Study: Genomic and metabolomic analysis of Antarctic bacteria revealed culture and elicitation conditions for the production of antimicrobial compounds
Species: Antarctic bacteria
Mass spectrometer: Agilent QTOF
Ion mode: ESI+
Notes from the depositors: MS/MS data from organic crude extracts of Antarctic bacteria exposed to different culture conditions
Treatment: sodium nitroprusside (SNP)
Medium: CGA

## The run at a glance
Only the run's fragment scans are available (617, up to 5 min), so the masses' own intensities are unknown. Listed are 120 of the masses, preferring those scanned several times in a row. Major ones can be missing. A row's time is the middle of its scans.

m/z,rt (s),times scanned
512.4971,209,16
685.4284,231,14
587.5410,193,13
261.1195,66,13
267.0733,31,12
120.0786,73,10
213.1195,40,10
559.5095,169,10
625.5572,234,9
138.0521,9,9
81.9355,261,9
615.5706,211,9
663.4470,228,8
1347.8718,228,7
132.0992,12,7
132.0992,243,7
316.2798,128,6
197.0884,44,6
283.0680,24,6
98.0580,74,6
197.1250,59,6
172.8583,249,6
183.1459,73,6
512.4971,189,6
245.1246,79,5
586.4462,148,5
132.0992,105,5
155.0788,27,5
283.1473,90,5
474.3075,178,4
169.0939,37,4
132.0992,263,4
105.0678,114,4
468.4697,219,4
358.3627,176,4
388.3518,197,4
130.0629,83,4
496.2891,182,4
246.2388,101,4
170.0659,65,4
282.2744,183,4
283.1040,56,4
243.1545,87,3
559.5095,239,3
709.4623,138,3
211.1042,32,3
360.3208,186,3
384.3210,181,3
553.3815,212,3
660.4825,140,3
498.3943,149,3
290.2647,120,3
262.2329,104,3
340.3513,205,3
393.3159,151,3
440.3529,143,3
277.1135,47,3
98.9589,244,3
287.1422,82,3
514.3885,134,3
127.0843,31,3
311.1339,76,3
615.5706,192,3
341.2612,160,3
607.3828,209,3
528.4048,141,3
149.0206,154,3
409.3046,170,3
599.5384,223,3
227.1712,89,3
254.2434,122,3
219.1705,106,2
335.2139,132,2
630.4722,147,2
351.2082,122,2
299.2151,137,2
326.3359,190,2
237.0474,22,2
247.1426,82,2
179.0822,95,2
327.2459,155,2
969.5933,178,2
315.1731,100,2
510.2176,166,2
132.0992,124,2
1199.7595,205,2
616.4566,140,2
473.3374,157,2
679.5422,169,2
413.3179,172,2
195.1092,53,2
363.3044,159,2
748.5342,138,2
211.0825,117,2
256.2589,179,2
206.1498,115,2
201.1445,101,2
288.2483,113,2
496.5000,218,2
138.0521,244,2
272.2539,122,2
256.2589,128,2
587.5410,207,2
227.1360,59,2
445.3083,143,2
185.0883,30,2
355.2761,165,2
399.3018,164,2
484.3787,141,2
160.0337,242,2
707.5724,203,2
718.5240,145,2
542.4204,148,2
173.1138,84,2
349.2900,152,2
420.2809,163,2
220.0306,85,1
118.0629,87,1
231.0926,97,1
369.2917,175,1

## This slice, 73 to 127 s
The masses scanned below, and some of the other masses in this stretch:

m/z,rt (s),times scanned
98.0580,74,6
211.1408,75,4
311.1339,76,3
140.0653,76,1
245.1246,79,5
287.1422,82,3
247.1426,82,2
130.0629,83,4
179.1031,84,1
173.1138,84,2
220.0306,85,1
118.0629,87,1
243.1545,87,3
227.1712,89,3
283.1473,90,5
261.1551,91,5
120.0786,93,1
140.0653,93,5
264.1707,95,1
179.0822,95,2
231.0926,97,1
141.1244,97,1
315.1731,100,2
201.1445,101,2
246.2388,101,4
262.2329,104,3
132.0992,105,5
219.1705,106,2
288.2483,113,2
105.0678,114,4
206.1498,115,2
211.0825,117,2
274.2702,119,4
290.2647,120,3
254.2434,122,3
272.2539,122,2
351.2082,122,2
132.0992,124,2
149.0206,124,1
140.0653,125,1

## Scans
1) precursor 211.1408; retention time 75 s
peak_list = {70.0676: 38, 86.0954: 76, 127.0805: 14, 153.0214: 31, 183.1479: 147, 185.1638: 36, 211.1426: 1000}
Likely formula C11H18N2O2 ([M+H]+, ion C11H19N2O2+). (p = 0.78).
Peaks: 86.0954 C5H12N+; 183.1479 C10H19N2O+ loss of CO; 211.1426 C11H19N2O2+ (precursor)
Ranked candidates for C11H18N2O2 [M+H]+: Cyclo(proline-leucine), CC(C)CC1NC(=O)C2CCCN2C1=O (0.19); something else (0.81)

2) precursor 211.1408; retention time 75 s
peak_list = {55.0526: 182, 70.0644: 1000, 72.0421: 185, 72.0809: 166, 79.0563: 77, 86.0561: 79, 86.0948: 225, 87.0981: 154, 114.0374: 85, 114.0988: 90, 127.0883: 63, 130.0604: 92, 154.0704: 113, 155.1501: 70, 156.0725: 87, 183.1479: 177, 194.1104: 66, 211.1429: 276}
Formula candidates: C6H19N4O4+ 0.45. Low-mass fragments fit 86.0948 C5H12N+, 72.0809 C4H10N+, 70.0644 C4H8N+, 55.0526 C4H7+. Often a marker: 86.0948 (leucine or isoleucine immonium), 70.0644 (proline immonium); isomers are possible.

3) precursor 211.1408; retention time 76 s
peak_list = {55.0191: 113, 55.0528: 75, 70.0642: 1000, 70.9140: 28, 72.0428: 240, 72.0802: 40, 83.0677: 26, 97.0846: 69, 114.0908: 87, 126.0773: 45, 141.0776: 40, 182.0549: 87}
Low-mass fragments fit 72.0428 C3H6NO+, 70.0642 C4H8N+, 55.0528 C4H7+. Often a marker: 70.0642 (proline immonium); isomers are possible.

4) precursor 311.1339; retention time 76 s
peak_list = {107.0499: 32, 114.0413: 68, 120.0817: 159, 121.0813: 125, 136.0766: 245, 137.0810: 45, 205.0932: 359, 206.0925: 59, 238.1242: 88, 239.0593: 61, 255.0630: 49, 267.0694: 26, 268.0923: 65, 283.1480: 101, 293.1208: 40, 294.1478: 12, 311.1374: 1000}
Formula candidates: C13H19N4O5+ 0.32.

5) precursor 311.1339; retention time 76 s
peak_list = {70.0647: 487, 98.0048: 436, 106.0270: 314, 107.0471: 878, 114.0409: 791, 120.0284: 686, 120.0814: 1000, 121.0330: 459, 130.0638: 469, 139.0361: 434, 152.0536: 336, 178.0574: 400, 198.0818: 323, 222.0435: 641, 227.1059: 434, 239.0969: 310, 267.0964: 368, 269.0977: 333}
Low-mass fragments fit 70.0647 C4H8N+. Often a marker: 70.0647 (proline immonium); isomers are possible.

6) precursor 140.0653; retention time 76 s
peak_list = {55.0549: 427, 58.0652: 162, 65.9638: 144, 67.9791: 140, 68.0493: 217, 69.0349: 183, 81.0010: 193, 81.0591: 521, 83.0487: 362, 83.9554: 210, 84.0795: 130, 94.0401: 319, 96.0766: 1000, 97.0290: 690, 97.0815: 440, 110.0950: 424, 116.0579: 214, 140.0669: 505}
Precursor loses CO2 to 96.0766. Low-mass fragments fit 84.0795 C5H10N+.

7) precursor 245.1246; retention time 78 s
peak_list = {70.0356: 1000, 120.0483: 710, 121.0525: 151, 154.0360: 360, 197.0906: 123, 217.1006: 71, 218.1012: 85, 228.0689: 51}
Ion formula probably C12H18N2NaO2+. Another ion of the same compound would help confirm this.

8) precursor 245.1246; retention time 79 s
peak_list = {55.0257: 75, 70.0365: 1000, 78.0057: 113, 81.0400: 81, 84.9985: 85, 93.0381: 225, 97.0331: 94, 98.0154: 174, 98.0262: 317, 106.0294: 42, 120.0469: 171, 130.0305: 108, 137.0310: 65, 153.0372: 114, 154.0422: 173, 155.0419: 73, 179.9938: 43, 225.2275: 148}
Ion formula probably C12H18N2NaO2+. Another ion of the same compound would help confirm this. Some main peaks are unassigned, so the spectrum may be mixed.

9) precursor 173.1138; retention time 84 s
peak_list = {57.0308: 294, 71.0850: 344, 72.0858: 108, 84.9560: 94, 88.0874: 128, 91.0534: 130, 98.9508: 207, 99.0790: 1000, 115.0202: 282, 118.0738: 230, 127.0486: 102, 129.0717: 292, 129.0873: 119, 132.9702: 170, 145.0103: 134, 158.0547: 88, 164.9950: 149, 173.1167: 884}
Low-mass fragments fit 88.0874 C3H10N3+.

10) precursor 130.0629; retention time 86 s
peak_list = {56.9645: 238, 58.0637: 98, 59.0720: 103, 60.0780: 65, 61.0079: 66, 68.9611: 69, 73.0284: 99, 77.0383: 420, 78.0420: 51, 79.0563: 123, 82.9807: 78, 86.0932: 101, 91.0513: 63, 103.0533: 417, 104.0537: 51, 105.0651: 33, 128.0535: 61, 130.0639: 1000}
Precursor loses HCN to 103.0533. Low-mass fragments fit 73.0284 C3H5O2+.

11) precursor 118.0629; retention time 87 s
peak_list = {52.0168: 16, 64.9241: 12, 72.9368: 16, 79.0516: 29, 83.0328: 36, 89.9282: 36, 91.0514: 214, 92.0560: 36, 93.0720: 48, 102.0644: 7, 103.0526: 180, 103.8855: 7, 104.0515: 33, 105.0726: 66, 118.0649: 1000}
Precursor loses HCN to 91.0514. Low-mass fragments fit 52.0168 C3H2N+.

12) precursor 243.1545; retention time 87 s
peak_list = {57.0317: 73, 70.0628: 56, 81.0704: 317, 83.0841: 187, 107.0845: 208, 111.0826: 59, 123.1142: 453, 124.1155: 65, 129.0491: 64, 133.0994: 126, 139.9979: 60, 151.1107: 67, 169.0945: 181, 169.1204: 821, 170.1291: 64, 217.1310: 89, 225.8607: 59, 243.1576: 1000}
Low-mass fragments fit 81.0704 C6H9+.

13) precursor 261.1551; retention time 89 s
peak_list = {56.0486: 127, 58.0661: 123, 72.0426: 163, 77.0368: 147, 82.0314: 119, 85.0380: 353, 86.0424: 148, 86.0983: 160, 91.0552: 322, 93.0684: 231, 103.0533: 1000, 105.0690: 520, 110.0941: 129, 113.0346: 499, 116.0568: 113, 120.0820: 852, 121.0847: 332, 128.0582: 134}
Low-mass fragments fit 85.0380 C3H5N2O+, 72.0426 C3H6NO+, 58.0661 C3H8N+, 56.0486 C3H6N+.

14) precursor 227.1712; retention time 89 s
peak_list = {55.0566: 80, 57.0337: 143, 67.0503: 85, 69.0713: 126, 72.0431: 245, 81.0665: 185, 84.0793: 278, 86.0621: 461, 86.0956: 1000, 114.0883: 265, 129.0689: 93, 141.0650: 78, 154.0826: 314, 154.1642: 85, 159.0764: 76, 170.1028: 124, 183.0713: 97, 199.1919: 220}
Low-mass fragments fit 86.0956 C5H12N+. Often a marker: 86.0956 (leucine or isoleucine immonium); isomers are possible.

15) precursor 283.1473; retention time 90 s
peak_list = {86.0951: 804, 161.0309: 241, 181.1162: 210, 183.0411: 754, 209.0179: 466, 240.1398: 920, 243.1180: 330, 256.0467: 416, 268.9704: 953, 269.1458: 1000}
Precursor loses HNCO to 240.1398. Low-mass fragments fit 86.0951 C5H12N+. Often a marker: 86.0951 (leucine or isoleucine immonium); isomers are possible.

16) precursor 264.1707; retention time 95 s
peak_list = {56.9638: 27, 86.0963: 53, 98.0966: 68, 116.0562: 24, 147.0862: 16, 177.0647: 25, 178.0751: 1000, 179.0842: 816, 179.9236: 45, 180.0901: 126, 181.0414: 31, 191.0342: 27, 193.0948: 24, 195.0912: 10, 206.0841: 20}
Ion formula probably C19H22N+. This scan alone may not settle the call. Some main peaks are unassigned, so the spectrum may be mixed.

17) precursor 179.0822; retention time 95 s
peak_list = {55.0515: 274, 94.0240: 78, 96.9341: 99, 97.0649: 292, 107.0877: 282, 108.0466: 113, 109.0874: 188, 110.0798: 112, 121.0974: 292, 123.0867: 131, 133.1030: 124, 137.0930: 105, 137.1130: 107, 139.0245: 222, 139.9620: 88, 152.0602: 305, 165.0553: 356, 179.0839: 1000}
Ion formula probably C9H16KO+. Another ion of the same compound would help confirm this.

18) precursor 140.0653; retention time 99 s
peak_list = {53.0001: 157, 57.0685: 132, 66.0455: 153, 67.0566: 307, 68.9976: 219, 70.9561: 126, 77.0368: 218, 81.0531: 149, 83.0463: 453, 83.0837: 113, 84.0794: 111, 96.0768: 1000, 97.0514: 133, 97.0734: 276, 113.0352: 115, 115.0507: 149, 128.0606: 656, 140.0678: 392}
Precursor loses CO2 to 96.0768. Low-mass fragments fit 84.0794 C5H10N+, 57.0685 C4H9+.

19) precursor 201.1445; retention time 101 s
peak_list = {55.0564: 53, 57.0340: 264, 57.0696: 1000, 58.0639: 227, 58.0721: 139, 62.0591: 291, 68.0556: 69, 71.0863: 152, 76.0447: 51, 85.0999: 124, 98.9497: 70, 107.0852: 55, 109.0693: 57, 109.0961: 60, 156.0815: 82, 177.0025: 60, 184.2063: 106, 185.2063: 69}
Low-mass fragments fit 71.0863 C5H11+.

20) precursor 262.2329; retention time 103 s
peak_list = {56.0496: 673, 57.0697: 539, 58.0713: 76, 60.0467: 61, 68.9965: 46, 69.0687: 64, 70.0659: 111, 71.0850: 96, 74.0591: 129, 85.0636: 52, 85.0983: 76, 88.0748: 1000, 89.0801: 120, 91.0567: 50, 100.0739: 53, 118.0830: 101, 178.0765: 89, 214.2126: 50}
Low-mass fragments fit 71.0850 C5H11+, 57.0697 C4H9+, 56.0496 C3H6N+.

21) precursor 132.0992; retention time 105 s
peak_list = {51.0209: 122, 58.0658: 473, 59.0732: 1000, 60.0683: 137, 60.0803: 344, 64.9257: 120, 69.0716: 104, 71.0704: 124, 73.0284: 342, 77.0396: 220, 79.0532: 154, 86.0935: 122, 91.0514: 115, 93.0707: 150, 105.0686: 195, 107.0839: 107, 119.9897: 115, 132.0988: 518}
Precursor loses CH2O2 to 86.0935. Low-mass fragments fit 60.0803 C3H10N+, 58.0658 C3H8N+.

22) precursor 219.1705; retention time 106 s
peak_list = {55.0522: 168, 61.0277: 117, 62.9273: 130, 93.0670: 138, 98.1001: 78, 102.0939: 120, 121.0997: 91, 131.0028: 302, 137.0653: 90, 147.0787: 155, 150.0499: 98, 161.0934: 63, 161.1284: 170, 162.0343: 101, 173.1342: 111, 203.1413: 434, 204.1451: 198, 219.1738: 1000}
Low-mass fragments fit 61.0277 C2H5O2+.

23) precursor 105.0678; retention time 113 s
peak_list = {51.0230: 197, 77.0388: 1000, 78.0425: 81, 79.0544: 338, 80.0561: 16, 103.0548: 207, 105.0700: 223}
No confident match or formula.

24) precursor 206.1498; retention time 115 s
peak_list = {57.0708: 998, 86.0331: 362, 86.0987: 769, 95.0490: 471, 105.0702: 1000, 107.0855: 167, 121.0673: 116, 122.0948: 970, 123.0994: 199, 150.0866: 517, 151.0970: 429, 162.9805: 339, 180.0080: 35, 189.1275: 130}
Formula candidates: C8H20N3O3+ 0.30. Precursor loses C4H8 to 150.0866. Low-mass fragments fit 57.0708 C4H9+.

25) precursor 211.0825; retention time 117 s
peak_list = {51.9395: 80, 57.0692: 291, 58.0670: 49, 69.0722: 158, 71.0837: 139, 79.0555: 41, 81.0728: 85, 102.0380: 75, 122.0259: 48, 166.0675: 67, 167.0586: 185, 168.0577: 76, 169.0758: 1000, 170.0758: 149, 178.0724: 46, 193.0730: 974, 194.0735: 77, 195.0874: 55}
Precursor loses H2O to 193.0730. Low-mass fragments fit 71.0837 C5H11+, 57.0692 C4H9+.

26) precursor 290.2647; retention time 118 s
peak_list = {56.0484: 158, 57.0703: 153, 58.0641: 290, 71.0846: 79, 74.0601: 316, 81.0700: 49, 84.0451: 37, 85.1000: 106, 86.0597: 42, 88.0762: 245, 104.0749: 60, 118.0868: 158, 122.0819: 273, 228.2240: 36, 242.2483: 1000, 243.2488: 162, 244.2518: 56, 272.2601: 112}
Likely formula C16H35NO3 ([M+H]+, ion C16H36NO3+). (p = 0.89).
Peaks: 56.0484 C3H6N+; 57.0703 C4H9+; 58.0641 C3H8N+; 71.0846 C5H11+; 74.0601 C3H8NO+; 81.0700 C6H9+; 85.1000 C6H13+; 86.0597 C4H8NO+; 88.0762 C4H10NO+; 118.0868 C5H12NO2+; 122.0819 C4H12NO3+; 242.2483 C15H32NO+ loss of CH4O2; 272.2601 C16H34NO2+ loss of H2O
Ranked candidates for C16H35NO3 [M+H]+: N,N-bis(2-hydroxyethyl)dodecan-1-amine oxide, CCCCCCCCCCCC[N+]([O-])(CCO)CCO (0.49); something else (0.51)

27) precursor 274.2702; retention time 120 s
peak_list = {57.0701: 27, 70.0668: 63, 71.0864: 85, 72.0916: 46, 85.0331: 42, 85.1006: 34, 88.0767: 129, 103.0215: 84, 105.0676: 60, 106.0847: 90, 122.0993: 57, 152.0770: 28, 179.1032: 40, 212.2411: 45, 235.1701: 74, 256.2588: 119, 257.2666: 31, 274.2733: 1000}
Ion formula C16H36NO2+; adduct and structure open. This scan alone may not settle the call.

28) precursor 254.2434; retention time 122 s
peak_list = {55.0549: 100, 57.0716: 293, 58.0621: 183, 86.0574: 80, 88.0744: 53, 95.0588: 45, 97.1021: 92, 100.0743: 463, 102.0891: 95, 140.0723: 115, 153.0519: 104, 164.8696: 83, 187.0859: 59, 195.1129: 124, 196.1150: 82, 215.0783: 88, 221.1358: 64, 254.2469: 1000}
Unknown.

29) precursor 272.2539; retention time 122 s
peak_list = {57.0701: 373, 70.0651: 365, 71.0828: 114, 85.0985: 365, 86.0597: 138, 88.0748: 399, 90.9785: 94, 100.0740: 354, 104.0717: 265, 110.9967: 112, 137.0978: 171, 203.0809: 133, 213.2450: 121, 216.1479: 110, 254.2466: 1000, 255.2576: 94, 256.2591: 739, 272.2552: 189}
Low-mass fragments fit 70.0651 C4H8N+, 57.0701 C4H9+. Often a marker: 70.0651 (proline immonium); isomers are possible.

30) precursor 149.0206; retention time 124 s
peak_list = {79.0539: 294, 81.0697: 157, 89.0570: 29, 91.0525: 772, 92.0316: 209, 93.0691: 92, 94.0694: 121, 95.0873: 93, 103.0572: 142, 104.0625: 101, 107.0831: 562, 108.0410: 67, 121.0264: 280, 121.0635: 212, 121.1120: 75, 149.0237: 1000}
Precursor loses CO to 121.0264.

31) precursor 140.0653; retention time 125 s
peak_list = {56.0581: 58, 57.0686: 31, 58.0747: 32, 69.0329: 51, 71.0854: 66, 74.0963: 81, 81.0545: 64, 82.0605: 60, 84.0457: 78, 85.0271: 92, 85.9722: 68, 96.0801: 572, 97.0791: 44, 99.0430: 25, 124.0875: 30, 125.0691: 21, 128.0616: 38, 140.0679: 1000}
Low-mass fragments fit 57.0686 C4H9+.

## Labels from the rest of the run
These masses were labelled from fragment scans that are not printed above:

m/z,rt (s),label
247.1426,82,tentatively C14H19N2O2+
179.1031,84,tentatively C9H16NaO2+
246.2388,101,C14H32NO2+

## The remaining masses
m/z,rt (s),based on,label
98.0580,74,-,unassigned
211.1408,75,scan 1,probably C11H18N2O2 [M+H]+
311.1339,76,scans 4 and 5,unassigned
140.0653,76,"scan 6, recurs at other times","unassigned (perhaps background, or a peak's tail)"
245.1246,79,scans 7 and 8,tentatively C12H18N2NaO2+
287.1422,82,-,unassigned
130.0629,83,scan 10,unassigned
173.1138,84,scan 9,unassigned
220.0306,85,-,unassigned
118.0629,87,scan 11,unassigned
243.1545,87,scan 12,unassigned
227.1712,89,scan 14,unassigned
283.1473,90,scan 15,unassigned
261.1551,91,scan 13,unassigned
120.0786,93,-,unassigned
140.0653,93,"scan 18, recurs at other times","unassigned (perhaps background, or a peak's tail)"
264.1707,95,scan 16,tentatively C19H22N+ (the spectrum may be mixed)
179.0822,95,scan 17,tentatively C9H16KO+
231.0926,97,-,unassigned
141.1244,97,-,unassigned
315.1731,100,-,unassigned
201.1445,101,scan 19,unassigned
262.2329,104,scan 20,unassigned
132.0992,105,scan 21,unassigned
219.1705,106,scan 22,unassigned
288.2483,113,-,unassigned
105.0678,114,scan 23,unassigned
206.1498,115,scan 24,unassigned
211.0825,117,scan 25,unassigned
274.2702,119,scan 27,probably C16H36NO2+
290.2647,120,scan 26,probably C16H35NO3 [M+H]+
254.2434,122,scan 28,unassigned
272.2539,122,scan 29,unassigned
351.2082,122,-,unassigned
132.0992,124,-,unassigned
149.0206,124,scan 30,unassigned
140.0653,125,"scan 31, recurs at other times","unassigned (perhaps background, or a peak's tail)"